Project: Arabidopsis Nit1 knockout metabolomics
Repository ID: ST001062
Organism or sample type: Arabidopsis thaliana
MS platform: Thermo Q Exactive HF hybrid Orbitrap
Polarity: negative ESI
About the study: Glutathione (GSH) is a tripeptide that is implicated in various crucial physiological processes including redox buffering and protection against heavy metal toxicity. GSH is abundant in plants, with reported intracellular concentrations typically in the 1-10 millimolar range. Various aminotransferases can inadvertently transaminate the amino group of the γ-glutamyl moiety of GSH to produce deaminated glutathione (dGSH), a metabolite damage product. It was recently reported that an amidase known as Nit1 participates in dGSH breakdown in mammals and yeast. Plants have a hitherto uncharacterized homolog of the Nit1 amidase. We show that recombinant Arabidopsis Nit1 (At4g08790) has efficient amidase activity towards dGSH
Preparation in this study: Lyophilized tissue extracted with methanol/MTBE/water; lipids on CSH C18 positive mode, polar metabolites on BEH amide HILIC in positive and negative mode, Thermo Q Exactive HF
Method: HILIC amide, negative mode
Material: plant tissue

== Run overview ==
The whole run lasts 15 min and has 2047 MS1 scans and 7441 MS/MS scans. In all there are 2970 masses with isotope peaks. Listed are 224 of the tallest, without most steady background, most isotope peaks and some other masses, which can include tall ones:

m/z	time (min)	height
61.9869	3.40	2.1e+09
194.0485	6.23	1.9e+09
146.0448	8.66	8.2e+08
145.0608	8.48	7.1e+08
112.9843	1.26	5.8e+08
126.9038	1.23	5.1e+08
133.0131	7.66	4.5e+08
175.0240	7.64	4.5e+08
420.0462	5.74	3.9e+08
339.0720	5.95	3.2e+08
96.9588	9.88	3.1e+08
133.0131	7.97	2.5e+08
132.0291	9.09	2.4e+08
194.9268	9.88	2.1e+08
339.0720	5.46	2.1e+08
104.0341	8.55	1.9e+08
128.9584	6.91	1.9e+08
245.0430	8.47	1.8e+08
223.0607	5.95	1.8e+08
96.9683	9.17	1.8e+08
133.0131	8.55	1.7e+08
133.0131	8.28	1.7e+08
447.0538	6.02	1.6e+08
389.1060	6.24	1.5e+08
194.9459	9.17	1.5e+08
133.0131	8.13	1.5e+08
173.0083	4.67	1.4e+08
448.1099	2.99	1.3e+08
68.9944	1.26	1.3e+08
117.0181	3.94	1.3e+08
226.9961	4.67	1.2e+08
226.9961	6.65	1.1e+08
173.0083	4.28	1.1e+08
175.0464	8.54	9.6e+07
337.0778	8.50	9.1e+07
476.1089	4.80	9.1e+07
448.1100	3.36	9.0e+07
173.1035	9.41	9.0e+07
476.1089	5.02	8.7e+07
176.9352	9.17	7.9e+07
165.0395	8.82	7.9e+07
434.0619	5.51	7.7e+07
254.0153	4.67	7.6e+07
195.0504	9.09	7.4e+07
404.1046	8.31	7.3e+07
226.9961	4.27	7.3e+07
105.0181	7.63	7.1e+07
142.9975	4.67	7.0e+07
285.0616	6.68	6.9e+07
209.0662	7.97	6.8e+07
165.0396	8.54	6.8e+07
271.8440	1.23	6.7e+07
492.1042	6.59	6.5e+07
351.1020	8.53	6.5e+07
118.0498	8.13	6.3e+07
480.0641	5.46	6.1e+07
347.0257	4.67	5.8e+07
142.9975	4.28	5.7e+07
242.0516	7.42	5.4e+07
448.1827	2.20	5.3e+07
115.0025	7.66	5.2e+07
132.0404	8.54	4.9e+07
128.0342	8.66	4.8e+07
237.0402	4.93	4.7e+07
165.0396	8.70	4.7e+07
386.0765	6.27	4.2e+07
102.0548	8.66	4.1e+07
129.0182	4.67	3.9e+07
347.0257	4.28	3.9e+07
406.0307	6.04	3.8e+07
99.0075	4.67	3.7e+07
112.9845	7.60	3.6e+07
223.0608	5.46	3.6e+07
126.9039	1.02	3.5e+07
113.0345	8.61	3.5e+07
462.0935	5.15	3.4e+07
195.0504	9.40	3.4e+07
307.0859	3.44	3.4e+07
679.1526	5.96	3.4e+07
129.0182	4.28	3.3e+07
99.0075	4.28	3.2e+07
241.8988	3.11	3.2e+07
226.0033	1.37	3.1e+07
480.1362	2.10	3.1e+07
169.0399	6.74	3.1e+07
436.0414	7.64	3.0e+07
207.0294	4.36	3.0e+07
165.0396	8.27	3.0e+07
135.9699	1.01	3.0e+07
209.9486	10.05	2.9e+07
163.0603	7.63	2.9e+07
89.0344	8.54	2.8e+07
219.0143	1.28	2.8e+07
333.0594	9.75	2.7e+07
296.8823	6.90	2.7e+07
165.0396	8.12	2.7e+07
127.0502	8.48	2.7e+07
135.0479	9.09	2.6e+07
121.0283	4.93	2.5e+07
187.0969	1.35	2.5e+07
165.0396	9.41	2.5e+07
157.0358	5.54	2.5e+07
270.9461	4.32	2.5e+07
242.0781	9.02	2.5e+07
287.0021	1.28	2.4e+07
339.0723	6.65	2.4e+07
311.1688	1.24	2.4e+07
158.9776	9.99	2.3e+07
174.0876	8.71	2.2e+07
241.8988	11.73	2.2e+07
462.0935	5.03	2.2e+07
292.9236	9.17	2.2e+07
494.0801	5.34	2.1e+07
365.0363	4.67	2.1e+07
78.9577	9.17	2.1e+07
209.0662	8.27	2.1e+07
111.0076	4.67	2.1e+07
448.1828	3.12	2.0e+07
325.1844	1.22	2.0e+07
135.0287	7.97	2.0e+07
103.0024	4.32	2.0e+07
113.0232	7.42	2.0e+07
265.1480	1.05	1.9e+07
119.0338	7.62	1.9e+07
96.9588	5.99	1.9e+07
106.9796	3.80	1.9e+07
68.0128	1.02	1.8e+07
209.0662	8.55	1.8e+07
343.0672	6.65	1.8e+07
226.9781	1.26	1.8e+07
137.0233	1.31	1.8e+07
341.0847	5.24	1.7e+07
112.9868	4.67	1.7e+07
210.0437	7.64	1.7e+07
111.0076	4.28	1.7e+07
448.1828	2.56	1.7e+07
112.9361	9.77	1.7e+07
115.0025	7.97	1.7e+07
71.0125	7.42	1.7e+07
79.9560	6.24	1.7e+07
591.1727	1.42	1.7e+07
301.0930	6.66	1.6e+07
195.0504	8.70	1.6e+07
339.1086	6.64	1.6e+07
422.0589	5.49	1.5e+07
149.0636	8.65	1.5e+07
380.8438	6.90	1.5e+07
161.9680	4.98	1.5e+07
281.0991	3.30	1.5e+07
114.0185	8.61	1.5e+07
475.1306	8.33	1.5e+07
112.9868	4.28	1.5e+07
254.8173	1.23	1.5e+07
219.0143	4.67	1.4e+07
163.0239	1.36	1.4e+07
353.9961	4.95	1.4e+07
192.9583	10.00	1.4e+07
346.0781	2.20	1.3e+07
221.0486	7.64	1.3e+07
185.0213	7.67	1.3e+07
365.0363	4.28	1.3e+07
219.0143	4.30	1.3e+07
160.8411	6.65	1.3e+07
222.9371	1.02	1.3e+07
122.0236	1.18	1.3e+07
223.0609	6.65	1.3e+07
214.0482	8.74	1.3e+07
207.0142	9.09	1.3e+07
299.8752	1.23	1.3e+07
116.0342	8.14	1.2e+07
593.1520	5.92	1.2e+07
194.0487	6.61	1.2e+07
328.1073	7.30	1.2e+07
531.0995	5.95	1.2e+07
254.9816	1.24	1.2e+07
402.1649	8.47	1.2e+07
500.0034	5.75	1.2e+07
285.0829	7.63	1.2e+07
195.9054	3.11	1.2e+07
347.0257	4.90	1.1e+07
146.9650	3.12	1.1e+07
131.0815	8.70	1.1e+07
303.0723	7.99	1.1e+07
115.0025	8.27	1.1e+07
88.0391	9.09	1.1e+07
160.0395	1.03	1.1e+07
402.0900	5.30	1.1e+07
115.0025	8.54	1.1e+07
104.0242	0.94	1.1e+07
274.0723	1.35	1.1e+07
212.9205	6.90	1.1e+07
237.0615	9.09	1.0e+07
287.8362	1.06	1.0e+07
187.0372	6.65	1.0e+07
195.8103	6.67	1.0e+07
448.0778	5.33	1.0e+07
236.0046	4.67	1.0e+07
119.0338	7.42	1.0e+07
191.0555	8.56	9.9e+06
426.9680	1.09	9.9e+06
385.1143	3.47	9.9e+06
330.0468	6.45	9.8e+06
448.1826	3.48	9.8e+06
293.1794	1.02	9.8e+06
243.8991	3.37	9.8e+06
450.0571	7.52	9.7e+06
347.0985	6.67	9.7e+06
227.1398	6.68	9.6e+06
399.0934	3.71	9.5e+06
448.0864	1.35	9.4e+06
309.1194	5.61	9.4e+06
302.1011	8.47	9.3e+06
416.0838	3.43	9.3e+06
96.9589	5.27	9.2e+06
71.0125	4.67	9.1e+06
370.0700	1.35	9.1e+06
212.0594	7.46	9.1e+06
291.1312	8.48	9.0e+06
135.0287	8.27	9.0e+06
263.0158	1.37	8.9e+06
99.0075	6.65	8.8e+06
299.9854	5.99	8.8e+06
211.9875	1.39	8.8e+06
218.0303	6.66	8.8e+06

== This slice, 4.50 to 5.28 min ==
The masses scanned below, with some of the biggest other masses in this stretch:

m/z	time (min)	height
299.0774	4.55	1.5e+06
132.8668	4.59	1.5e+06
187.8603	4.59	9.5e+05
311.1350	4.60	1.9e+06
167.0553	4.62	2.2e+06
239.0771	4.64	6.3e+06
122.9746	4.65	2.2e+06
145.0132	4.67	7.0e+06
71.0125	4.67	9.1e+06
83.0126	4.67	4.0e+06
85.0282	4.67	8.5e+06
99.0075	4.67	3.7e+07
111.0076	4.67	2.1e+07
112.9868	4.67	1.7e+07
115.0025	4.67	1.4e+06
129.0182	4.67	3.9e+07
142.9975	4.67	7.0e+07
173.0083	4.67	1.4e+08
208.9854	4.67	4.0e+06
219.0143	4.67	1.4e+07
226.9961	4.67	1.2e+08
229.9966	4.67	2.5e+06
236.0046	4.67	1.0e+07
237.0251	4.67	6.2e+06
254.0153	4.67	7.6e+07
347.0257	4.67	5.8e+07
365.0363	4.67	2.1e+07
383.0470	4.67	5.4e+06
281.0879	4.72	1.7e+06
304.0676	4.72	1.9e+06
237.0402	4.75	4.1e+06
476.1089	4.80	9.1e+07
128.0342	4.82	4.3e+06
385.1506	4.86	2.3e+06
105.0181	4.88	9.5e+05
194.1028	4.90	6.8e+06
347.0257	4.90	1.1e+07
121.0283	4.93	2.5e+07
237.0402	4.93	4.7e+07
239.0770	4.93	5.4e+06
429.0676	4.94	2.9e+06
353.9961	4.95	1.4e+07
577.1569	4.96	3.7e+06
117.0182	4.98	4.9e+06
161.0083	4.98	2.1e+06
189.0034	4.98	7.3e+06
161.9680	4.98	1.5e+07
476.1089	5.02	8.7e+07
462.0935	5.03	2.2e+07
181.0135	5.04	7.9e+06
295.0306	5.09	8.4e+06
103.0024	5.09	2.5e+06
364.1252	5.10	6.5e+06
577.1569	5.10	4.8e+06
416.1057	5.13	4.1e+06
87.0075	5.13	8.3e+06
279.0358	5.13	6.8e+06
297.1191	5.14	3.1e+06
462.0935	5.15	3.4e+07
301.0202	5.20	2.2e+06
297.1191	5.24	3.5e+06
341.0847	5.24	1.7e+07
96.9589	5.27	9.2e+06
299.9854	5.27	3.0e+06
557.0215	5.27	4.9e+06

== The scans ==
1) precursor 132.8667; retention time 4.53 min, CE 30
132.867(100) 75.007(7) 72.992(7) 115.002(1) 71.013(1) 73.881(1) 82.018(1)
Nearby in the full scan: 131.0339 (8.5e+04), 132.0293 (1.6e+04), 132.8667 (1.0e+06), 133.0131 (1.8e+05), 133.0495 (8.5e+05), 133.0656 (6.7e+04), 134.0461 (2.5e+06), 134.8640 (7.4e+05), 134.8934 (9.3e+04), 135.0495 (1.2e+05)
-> Unknown. The spectrum may be mixed.

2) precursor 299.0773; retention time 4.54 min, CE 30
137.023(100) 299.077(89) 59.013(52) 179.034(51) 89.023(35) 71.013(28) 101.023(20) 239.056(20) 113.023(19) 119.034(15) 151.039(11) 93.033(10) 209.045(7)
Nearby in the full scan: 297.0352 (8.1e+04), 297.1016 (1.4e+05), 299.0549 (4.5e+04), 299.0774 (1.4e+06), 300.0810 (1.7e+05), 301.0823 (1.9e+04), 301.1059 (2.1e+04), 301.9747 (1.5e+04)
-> Ion formula C13H15O8-; adduct and structure open.
Peak assignments:
59.013: C2H3O2-
71.013: C3H3O2-
89.023: C3H5O3-
93.033: C6H5O-
101.023: C4H5O3- (C9H10O5 lost)
113.023: C5H5O3- (C8H10O5 lost)
119.034: C4H7O4- (C9H8O4 lost)
137.023: C7H5O3- (C6H10O5 lost)
151.039: C8H7O3- (C5H8O5 lost)
179.034: C9H7O4- (C4H8O4 lost)
209.045: C10H9O5- (C3H6O3 lost)
239.056: C11H11O6- (C2H4O2 lost)
299.077: C13H15O8- precursor

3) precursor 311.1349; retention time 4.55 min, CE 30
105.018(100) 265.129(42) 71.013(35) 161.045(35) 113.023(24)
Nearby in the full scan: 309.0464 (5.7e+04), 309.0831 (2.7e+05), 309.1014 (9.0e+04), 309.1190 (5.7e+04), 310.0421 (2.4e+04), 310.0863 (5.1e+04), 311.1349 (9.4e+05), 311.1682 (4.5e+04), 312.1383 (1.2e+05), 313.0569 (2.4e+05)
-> Ion formula C12H23O9-; adduct and structure open. A better scan would help confirm this.
Peak assignments:
71.013: C3H3O2-
105.018: C3H5O4-
113.023: C5H5O3-
161.045: C6H9O5- (C6H14O4 lost)
265.129: C11H21O7- (CH2O2 lost)

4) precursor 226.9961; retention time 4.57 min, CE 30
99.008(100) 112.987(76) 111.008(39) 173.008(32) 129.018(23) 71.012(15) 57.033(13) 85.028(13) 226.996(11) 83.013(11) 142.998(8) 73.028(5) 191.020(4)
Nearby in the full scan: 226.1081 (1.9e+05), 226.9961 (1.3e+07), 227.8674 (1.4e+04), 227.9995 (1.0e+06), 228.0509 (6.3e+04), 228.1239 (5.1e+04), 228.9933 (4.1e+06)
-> Likely formula C6H9ClO7 ([M-H]-, ion C6H8ClO7-).
Peak assignments:
57.033: C3H5O- (C3H3ClO6 lost)
71.012: C3H3O2- (C3H5ClO5 lost)
73.028: C3H5O2- (C3H3ClO5 lost)
83.013: C4H3O2- (C2H5ClO5 lost)
85.028: C4H5O2- (C2H3ClO5 lost)
99.008: C4H3O3- (C2H5ClO4 lost)
111.008: C5H3O3-
112.987: C4HO4-
129.018: C5H5O4- (CH3ClO3 lost)
142.998: C5H3O5-
173.008: C6H5O6-
191.020: C6H7O7- (HCl lost)
226.996: C6H8ClO7- precursor
Structure candidates, most likely first:
O=C1OC(C(O)CO)C2(O)OC12O as [M+Cl]- 8%
5-[(1S)-1,2-dihydroxyethyl]-4-hydroperoxyoxolane-2,3-dione, O=C1OC(C(O)CO)C(OO)C1=O as [M+Cl]- 7%
5-[(1S)-1,2-dihydroxyethyl]-3,3-dihydroxyoxolane-2,4-dione, O=C1OC(C(O)CO)C(=O)C1(O)O as [M+Cl]- 6%
O=C(O)C(O)C(O)C(Cl)C(O)C(=O)O as [M-H]- (in silico) 4%
something else 75%

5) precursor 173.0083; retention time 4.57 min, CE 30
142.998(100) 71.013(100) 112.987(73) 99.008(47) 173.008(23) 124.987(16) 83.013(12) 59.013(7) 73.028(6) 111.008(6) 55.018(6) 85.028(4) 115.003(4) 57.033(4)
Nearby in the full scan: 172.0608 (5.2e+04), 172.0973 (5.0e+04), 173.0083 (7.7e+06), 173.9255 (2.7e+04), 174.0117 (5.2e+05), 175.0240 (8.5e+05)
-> Comes out with scan 4, whose fragments include this mass, so it may be a piece formed before the scan. Without that clue: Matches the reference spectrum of Dehydroascorbic acid. Formula C6H6O6, ion [M-H]-, structure O=C1OC(C(O)CO)C(=O)C1=O. Compound class: Organoheterocyclic compounds > Lactones.
Peak assignments:
55.018: C3H3O- (C3H2O5 lost)
57.033: C3H5O- (C3O5 lost)
59.013: C2H3O2- acetate or sugar cross-ring ion
71.013: C3H3O2- (C3H2O4 lost)
73.028: C3H5O2- (C3O4 lost)
83.013: C4H3O2- (C2H2O4 lost)
85.028: C4H5O2- (C2O4 lost)
99.008: C4H3O3- (C2H2O3 lost)
111.008: C5H3O3- (CH2O3 lost)
112.987: C4HO4- (piece *C1OC(=O)C(=O)C1=O)
115.003: C4H3O4- (C2H2O2 lost)
142.998: C5H3O5- (CH2O lost)
173.008: C6H5O6- precursor

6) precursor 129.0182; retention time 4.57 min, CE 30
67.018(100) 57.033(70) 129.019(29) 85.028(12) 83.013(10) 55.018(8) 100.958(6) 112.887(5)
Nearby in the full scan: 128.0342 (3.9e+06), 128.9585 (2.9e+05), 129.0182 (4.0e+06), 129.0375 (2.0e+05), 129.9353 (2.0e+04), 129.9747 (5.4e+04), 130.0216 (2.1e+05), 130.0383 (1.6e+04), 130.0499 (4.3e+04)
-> Elutes with scan 4, which has this ion among its fragments, so it may be a piece formed before the scan. Going by this scan only: Ion formula C5H5O4-; adduct and structure open.
Peak assignments:
55.018: C3H3O- (C2H2O3 lost)
57.033: C3H5O- (C2O3 lost)
67.018: C4H3O- (CH2O3 lost)
83.013: C4H3O2- (CH2O2 lost)
85.028: C4H5O2- (CO2 lost)
129.019: C5H5O4- precursor

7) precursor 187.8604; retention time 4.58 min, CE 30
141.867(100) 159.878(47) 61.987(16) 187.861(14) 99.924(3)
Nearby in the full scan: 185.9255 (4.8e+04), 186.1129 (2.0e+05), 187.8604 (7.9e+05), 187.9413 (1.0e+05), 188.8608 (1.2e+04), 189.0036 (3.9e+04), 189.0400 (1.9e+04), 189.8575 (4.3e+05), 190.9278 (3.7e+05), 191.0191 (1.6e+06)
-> Likely inorganic or metal-containing ion.

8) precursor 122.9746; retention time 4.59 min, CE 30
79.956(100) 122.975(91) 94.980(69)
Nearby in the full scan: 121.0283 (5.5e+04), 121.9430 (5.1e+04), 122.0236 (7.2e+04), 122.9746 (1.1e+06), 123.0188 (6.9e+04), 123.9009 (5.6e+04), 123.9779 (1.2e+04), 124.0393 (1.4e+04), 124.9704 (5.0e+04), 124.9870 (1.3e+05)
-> Likely formula C2H4O4S ([M-H]-, ion C2H3O4S-). Likely class: Organic sulfonic acids and derivatives.
Peak assignments:
94.980: CH3O3S- (CO lost)
122.975: C2H3O4S- precursor
Structure candidates for C2H4O4S [M-H]-, most likely first:
Sulfoacetaldehyde, O=CCS(=O)(=O)O 39%
oxirane-2-sulfonic acid, O=S(=O)(O)C1CO1 4%
something else 57%

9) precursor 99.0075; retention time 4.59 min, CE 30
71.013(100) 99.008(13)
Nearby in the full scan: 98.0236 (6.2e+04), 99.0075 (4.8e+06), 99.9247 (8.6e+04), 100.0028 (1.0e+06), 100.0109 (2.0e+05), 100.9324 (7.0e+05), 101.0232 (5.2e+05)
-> Appears at about the same time as scan 5, whose fragments include this mass, so it may be a piece broken off in the ion source. Without that clue: Likely formula C4H4O3 ([M-H]-, ion C4H3O3-).
Peak assignments:
71.013: C3H3O2- (CO lost)
99.008: C4H3O3- precursor
Structure candidates for C4H4O3 [M-H]-, most likely first:
2-(hydroxymethylidene)propanedial, O=CC(C=O)=CO 11%
O=CC=C(O)C=O (in silico) 6%
something else 83%

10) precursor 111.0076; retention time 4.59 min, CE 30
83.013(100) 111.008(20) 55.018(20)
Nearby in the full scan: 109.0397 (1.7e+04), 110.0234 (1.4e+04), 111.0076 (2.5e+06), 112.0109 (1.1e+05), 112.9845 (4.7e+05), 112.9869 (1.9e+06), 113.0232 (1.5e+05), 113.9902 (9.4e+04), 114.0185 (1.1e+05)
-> Elutes with scan 4, whose fragments include this mass, so it may be a piece broken off in the ion source. From this scan alone: Likely formula C5H4O3 ([M-H]-, ion C5H3O3-). A better scan would help confirm this.
Peak assignments:
55.018: C3H3O- (C2O2 lost)
83.013: C4H3O2- (CO lost)
111.008: C5H3O3- precursor
Structure candidates for C5H4O3 [M-H]-, most likely first:
3-hydroxy-2H-pyran-2-one, O=c1occcc1O 26%
3-Hydroxy-4H-pyran-4-one, O=c1ccocc1O 5%
something else 69%

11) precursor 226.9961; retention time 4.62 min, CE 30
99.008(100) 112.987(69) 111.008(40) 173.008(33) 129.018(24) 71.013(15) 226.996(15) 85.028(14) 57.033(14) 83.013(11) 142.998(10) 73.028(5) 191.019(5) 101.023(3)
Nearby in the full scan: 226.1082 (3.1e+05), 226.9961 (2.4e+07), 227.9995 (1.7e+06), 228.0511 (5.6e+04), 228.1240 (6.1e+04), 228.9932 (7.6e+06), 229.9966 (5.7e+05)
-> Likely formula C6H9ClO7 ([M-H]-, ion C6H8ClO7-).
Peak assignments:
57.033: C3H5O- (C3H3ClO6 lost)
71.013: C3H3O2- (C3H5ClO5 lost)
73.028: C3H5O2- (C3H3ClO5 lost)
83.013: C4H3O2- (C2H5ClO5 lost)
85.028: C4H5O2- (C2H3ClO5 lost)
99.008: C4H3O3- (C2H5ClO4 lost)
111.008: C5H3O3-
112.987: C4HO4-
129.018: C5H5O4- (CH3ClO3 lost)
142.998: C5H3O5-
173.008: C6H5O6-
191.019: C6H7O7- (HCl lost)
226.996: C6H8ClO7- precursor
Structure candidates, most likely first:
O=C1OC(C(O)CO)C2(O)OC12O as [M+Cl]- 8%
5-[(1S)-1,2-dihydroxyethyl]-4-hydroperoxyoxolane-2,3-dione, O=C1OC(C(O)CO)C(OO)C1=O as [M+Cl]- 7%
5-[(1S)-1,2-dihydroxyethyl]-3,3-dihydroxyoxolane-2,4-dione, O=C1OC(C(O)CO)C(=O)C1(O)O as [M+Cl]- 6%
O=C(O)C(O)C(O)C(Cl)C(O)C(=O)O as [M-H]- (in silico) 4%
something else 75%

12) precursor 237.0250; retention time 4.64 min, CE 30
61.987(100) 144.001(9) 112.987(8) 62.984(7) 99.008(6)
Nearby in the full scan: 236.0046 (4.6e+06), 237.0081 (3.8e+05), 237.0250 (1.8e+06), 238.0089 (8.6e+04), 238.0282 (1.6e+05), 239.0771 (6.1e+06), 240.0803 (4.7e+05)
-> Likely inorganic or metal-containing ion.

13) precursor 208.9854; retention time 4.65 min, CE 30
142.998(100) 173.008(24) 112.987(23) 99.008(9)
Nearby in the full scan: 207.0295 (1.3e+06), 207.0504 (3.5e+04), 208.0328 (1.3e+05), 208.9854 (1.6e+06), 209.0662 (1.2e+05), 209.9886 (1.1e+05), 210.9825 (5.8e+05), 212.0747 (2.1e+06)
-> Tentatively Dehydroascorbic acid, O=C1OC(C(O)CO)C(=O)C1=O (C6H6O6, [M+Cl]-).
Peak assignments:
99.008: C4H3O3- (C2H3ClO3 lost)
112.987: C4HO4- (C2H5ClO2 lost)
142.998: C5H3O5- (CH3ClO lost)
173.008: C6H5O6- (HCl lost)
Structure candidates for C6H6O6 [M+Cl]-, most likely first:
Dehydroascorbic acid, O=C1OC(C(O)CO)C(=O)C1=O 53%
something else 47%

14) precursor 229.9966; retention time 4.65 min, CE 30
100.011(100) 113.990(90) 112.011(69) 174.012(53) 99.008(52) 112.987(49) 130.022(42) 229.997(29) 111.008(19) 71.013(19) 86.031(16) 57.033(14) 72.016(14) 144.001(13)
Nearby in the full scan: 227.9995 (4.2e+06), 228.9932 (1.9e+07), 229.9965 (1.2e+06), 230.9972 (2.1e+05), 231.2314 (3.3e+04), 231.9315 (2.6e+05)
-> By mass alone: 71.013 C3H3O2-.

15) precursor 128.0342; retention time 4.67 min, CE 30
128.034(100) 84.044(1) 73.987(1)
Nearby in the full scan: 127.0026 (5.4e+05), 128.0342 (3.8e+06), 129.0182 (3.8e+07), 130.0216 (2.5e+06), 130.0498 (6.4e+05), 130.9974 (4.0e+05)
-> Tentative composition C5H6NO3-. A better scan would help confirm this.
Peak assignments:
73.987: CNO3- (C4H6 lost)
84.044: C4H6NO- (CO2 lost)
128.034: C5H6NO3- precursor

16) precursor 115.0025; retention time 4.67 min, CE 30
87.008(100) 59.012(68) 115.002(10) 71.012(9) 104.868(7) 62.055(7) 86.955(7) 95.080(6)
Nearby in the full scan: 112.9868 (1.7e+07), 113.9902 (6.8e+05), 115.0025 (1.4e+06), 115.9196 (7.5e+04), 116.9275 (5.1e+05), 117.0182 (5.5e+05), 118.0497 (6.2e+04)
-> Ion formula C4H3O4-; adduct and structure open. A better scan would help confirm this.
Peak assignments:
59.012: C2H3O2- (C2O2 lost)
71.012: C3H3O2- (CO2 lost)
87.008: C3H3O3- (CO lost)
115.002: C4H3O4- precursor

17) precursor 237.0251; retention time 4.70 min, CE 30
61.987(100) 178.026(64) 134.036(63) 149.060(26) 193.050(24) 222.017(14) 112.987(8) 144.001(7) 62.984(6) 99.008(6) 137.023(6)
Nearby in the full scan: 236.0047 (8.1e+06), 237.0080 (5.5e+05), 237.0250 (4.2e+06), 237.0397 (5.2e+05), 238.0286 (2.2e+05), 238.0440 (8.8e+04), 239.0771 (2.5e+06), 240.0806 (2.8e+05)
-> Ion formula C7H9O9-; adduct and structure open. This ion alone may not settle the call. Much of the strong signal is not assigned to this ion.

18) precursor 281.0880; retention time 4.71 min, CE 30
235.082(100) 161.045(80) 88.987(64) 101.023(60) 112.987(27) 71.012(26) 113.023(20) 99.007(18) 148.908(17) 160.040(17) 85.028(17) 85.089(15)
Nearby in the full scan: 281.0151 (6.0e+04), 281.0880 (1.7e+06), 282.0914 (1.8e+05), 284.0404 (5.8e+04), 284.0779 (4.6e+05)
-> Ion formula C10H17O9-; adduct and structure open.
Peak assignments:
71.012: C3H3O2-
85.028: C4H5O2- (C6H12O7 lost)
88.987: C2HO4- (C8H16O5 lost)
99.007: C4H3O3- (C6H14O6 lost)
101.023: C4H5O3- (C6H12O6 lost)
112.987: C4HO4-
113.023: C5H5O3- (C5H12O6 lost)
161.045: C6H9O5- (C4H8O4 lost)
235.082: C9H15O7- (CH2O2 lost)

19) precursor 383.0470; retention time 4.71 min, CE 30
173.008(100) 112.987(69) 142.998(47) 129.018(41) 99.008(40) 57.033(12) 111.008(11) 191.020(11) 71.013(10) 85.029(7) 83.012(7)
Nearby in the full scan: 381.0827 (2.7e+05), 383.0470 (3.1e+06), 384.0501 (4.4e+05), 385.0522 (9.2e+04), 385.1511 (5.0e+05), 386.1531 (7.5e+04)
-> Tentative composition C12H15O14-.
Peak assignments:
57.033: C3H5O-
71.013: C3H3O2-
83.012: C4H3O2-
85.029: C4H5O2-
99.008: C4H3O3-
111.008: C5H3O3-
112.987: C4HO4-
129.018: C5H5O4-
142.998: C5H3O5-
173.008: C6H5O6-
191.020: C6H7O7- (C6H8O7 lost)
Structure candidates for C6H8O7 [2M-H]-, most likely first:
5-[(1S)-1,2-dihydroxyethyl]-3,4,5-trihydroxyfuran-2-one, O=C1OC(O)(C(O)CO)C(O)=C1O 19%
5-[(1S)-1,2-dihydroxyethyl]-3,3-dihydroxyoxolane-2,4-dione, O=C1OC(C(O)CO)C(=O)C1(O)O 15%
1-(hydroxymethyl)ethane-1,1,2-tricarboxylic acid, O=C(O)CC(CO)(C(=O)O)C(=O)O 5%
something else 61%

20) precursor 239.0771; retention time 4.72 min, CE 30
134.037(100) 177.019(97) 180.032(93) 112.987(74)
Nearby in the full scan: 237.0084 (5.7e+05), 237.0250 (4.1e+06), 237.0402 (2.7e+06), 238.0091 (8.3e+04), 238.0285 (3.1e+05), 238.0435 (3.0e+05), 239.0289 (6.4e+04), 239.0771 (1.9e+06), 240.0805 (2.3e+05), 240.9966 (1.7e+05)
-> Tentative composition C8H15O8-. A better scan would help confirm this.

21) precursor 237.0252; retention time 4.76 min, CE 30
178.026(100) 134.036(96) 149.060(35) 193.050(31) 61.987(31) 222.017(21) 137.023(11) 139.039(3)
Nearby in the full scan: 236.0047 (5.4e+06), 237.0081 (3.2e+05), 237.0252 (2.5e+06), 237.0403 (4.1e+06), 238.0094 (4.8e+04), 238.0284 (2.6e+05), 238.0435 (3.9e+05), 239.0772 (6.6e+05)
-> Ion formula C7H9O9-; adduct and structure open. This ion alone may not settle the call. Much of the strong signal is not assigned to this ion. The spectrum may be mixed.

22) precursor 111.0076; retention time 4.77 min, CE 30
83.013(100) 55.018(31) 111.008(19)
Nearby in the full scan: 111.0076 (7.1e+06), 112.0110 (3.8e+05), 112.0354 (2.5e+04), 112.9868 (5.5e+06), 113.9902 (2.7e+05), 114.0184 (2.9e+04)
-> This mass peaks at the same time as that of scan 4, whose fragments include this mass, so it may be a piece formed before the scan. Going by this scan only: Likely formula C5H4O3 ([M-H]-, ion C5H3O3-). A better scan would help confirm this.
Peak assignments:
55.018: C3H3O- (C2O2 lost)
83.013: C4H3O2- (CO lost)
111.008: C5H3O3- precursor
Structure candidates for C5H4O3 [M-H]-, most likely first:
3-hydroxy-2H-pyran-2-one, O=c1occcc1O 26%
3-Hydroxy-4H-pyran-4-one, O=c1ccocc1O 5%
something else 69%

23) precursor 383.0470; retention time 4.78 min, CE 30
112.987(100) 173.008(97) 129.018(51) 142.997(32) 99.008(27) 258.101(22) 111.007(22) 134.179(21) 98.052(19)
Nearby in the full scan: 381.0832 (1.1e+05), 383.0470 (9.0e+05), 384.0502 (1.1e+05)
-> Tentative composition C12H15O14-.
Peak assignments:
99.008: C4H3O3-
111.007: C5H3O3-
112.987: C4HO4-
129.018: C5H5O4-
142.997: C5H3O5-
173.008: C6H5O6-
Structure candidates for C6H8O7 [2M-H]-, most likely first:
5-[(1S)-1,2-dihydroxyethyl]-3,4,5-trihydroxyfuran-2-one, O=C1OC(O)(C(O)CO)C(O)=C1O 19%
5-[(1S)-1,2-dihydroxyethyl]-3,3-dihydroxyoxolane-2,4-dione, O=C1OC(C(O)CO)C(=O)C1(O)O 15%
1-(hydroxymethyl)ethane-1,1,2-tricarboxylic acid, O=C(O)CC(CO)(C(=O)O)C(=O)O 5%
something else 61%

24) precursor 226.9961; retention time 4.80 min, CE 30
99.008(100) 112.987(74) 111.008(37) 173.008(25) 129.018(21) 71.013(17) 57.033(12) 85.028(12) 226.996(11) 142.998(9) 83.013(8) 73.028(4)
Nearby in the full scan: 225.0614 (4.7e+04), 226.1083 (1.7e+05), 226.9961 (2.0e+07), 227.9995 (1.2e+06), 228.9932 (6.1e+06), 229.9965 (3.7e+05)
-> Comes out with scan 17, and together they fit one molecule, C6H8O7, as [M+HCOO]- there and [M+Cl]- here. That would make the ion C6H8ClO7-.
Peak assignments:
57.033: C3H5O- (C3H3ClO6 lost)
71.013: C3H3O2- (C3H5ClO5 lost)
73.028: C3H5O2- (C3H3ClO5 lost)
83.013: C4H3O2- (C2H5ClO5 lost)
85.028: C4H5O2- (C2H3ClO5 lost)
99.008: C4H3O3- (C2H5ClO4 lost)
111.008: C5H3O3-
112.987: C4HO4-
129.018: C5H5O4- (CH3ClO3 lost)
142.998: C5H3O5-
173.008: C6H5O6-
226.996: C6H8ClO7- precursor
Structure candidates, most likely first:
O=C1OC(C(O)CO)C2(O)OC12O as [M+Cl]- 8%
5-[(1S)-1,2-dihydroxyethyl]-4-hydroperoxyoxolane-2,3-dione, O=C1OC(C(O)CO)C(OO)C1=O as [M+Cl]- 7%
5-[(1S)-1,2-dihydroxyethyl]-3,3-dihydroxyoxolane-2,4-dione, O=C1OC(C(O)CO)C(=O)C1(O)O as [M+Cl]- 6%
O=C(O)C(O)C(O)C(Cl)C(O)C(=O)O as [M-H]- (in silico) 4%
something else 75%

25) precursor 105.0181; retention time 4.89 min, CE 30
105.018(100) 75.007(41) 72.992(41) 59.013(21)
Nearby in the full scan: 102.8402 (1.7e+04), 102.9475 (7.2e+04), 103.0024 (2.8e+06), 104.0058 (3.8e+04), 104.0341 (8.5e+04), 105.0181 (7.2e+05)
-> Tentative composition C3H5O4-.
Peak assignments:
59.013: C2H3O2- (CH2O2 lost)
72.992: C2HO3- (CH4O lost)
75.007: C2H3O3- (CH2O lost)
105.018: C3H5O4- precursor

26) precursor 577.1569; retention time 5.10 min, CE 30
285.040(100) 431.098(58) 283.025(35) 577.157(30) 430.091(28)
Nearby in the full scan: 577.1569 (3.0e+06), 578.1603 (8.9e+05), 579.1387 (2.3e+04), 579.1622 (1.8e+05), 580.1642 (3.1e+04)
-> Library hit: Kaempferitrin; C27H30O14; [M-H]-; CC1OC(Oc2cc(O)c3c(=O)c(OC4OC(C)C(O)C(O)C4O)c(-c4ccc(O)cc4)oc3c2)C(O)C(O)C1O. Regioisomers cannot be ruled out by MS2. (Phenylpropanoids and polyketides > Flavonoids).
Peak assignments:
285.040: C15H9O6-
431.098: C21H19O10- (C6H10O4 lost)
577.157: C27H29O14- precursor

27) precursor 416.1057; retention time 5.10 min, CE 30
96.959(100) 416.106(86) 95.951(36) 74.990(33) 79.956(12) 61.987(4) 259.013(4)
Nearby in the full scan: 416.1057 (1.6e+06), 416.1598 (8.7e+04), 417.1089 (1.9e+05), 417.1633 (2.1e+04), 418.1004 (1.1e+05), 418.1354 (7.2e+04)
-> Likely formula C14H27NO9S2 ([M-H]-, ion C14H26NO9S2-). Likely class: Organooxygen compounds.
Peak assignments:
74.990: C2H3OS-
96.959: HO4S-
416.106: C14H26NO9S2- precursor

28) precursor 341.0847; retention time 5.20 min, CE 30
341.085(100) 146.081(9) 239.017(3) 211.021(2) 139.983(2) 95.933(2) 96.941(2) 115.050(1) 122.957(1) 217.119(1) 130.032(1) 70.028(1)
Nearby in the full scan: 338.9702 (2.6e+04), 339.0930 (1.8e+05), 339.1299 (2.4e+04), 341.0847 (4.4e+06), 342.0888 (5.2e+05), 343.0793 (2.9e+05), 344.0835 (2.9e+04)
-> Likely formula C11H22N2O6S2 ([M-H]-, ion C11H21N2O6S2-). Likely class: Carboxylic acids and derivatives.
Peak assignments:
70.028: C3H4NO-
96.941: HO2S2-
115.050: C4H7N2O2-
122.957: C2H3O2S2-
130.032: C5H8NOS-
139.983: C2H6NO2S2-
146.081: C6H12NO3- (C5H9NO3S2 lost)
211.021: C5H11N2O3S2- (C6H10O3 lost)
217.119: C9H17N2O4- (C2H4O2S2 lost)
239.017: C6H11N2O4S2- (C5H10O2 lost)
341.085: C11H21N2O6S2- precursor
Structure candidates for C11H22N2O6S2 [M-H]-, most likely first:
CC(C)(CO)C(O)C(=O)NCCC(=O)NCCS(=O)(=O)S (in silico) 12%
something else 88%

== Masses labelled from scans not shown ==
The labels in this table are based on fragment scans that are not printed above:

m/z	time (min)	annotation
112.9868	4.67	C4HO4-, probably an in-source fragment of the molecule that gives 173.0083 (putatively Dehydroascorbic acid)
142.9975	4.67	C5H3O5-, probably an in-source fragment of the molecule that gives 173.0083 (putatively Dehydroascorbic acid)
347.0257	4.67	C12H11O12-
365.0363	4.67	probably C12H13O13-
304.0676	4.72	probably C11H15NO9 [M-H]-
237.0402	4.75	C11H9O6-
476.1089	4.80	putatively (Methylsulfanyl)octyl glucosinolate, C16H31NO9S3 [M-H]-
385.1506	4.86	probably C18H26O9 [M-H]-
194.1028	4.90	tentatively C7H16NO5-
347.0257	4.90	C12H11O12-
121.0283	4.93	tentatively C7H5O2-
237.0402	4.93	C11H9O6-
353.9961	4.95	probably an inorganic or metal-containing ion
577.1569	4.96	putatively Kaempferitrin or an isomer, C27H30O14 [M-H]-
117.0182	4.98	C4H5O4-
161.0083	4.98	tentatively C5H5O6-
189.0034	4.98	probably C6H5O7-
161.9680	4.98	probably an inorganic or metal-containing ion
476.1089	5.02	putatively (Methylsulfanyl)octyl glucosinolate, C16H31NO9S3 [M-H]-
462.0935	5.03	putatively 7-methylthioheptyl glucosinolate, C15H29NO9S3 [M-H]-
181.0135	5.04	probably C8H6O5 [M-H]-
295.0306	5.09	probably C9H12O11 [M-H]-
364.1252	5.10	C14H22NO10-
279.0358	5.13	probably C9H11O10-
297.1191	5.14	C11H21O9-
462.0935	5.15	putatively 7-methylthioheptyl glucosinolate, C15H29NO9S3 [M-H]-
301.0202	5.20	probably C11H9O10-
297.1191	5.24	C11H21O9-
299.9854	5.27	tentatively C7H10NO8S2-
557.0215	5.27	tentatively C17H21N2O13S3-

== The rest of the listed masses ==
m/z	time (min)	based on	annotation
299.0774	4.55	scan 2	C13H15O8-
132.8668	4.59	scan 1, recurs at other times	unassigned (perhaps background, or a peak's tail)
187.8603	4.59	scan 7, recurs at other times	probably an inorganic or metal-containing ion (perhaps background, or a peak's tail)
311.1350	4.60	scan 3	probably C12H23O9-
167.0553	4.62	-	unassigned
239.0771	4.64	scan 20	tentatively C8H15O8-
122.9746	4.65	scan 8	probably C2H4O4S [M-H]-
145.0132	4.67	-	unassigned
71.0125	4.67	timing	probably an in-source fragment of the molecule that gives 173.0083 (putatively Dehydroascorbic acid)
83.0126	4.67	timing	probably an in-source fragment of the molecule that gives 173.0083 (putatively Dehydroascorbic acid)
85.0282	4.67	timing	probably an in-source fragment of the molecule that gives 129.0182 (C5H5O4-)
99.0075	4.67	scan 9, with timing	C4H3O3-, probably an in-source fragment of the molecule that gives 173.0083 (putatively Dehydroascorbic acid)
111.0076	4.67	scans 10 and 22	probably C5H4O3 [M-H]-
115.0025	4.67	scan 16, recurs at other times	probably C4H3O4- (perhaps background, or a peak's tail)
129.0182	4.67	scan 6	C5H5O4-
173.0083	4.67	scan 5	putatively Dehydroascorbic acid, C6H6O6 [M-H]-
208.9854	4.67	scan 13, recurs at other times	tentatively Dehydroascorbic acid, C6H6O6 [M+Cl]- (perhaps background, or a peak's tail)
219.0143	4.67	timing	probably [M+HCOO]- of the molecule that gives 173.0083 (putatively Dehydroascorbic acid)
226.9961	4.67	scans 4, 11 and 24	probably C6H9ClO7 [M-H]-
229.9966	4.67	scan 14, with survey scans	probably an isotope peak of 226.9961
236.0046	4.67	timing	probably [M+NO3]- of the molecule that gives 173.0083 (putatively Dehydroascorbic acid)
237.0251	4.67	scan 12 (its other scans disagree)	probably an inorganic or metal-containing ion
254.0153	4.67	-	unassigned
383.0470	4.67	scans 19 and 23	tentatively C12H15O14-
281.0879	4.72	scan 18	C10H17O9-
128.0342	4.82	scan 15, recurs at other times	tentatively C5H6NO3- (perhaps background, or a peak's tail)
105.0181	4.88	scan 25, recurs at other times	tentatively C3H5O4- (perhaps background, or a peak's tail)
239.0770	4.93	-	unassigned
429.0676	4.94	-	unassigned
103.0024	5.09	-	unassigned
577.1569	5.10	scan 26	putatively Kaempferitrin or an isomer, C27H30O14 [M-H]-
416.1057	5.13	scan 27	probably C14H27NO9S2 [M-H]-
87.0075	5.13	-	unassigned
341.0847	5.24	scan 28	probably C11H22N2O6S2 [M-H]-
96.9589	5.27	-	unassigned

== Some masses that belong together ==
- At 4.67 min, 8 masses probably come from one molecule, putatively Dehydroascorbic acid (C6H6O6): 173.0083 [M-H]-, 219.0143 [M+HCOO]-, 236.0046 [M+NO3]-, 71.0125 fragment, 83.0126 fragment, 99.0075 fragment, 112.9868 fragment and 142.9975 fragment.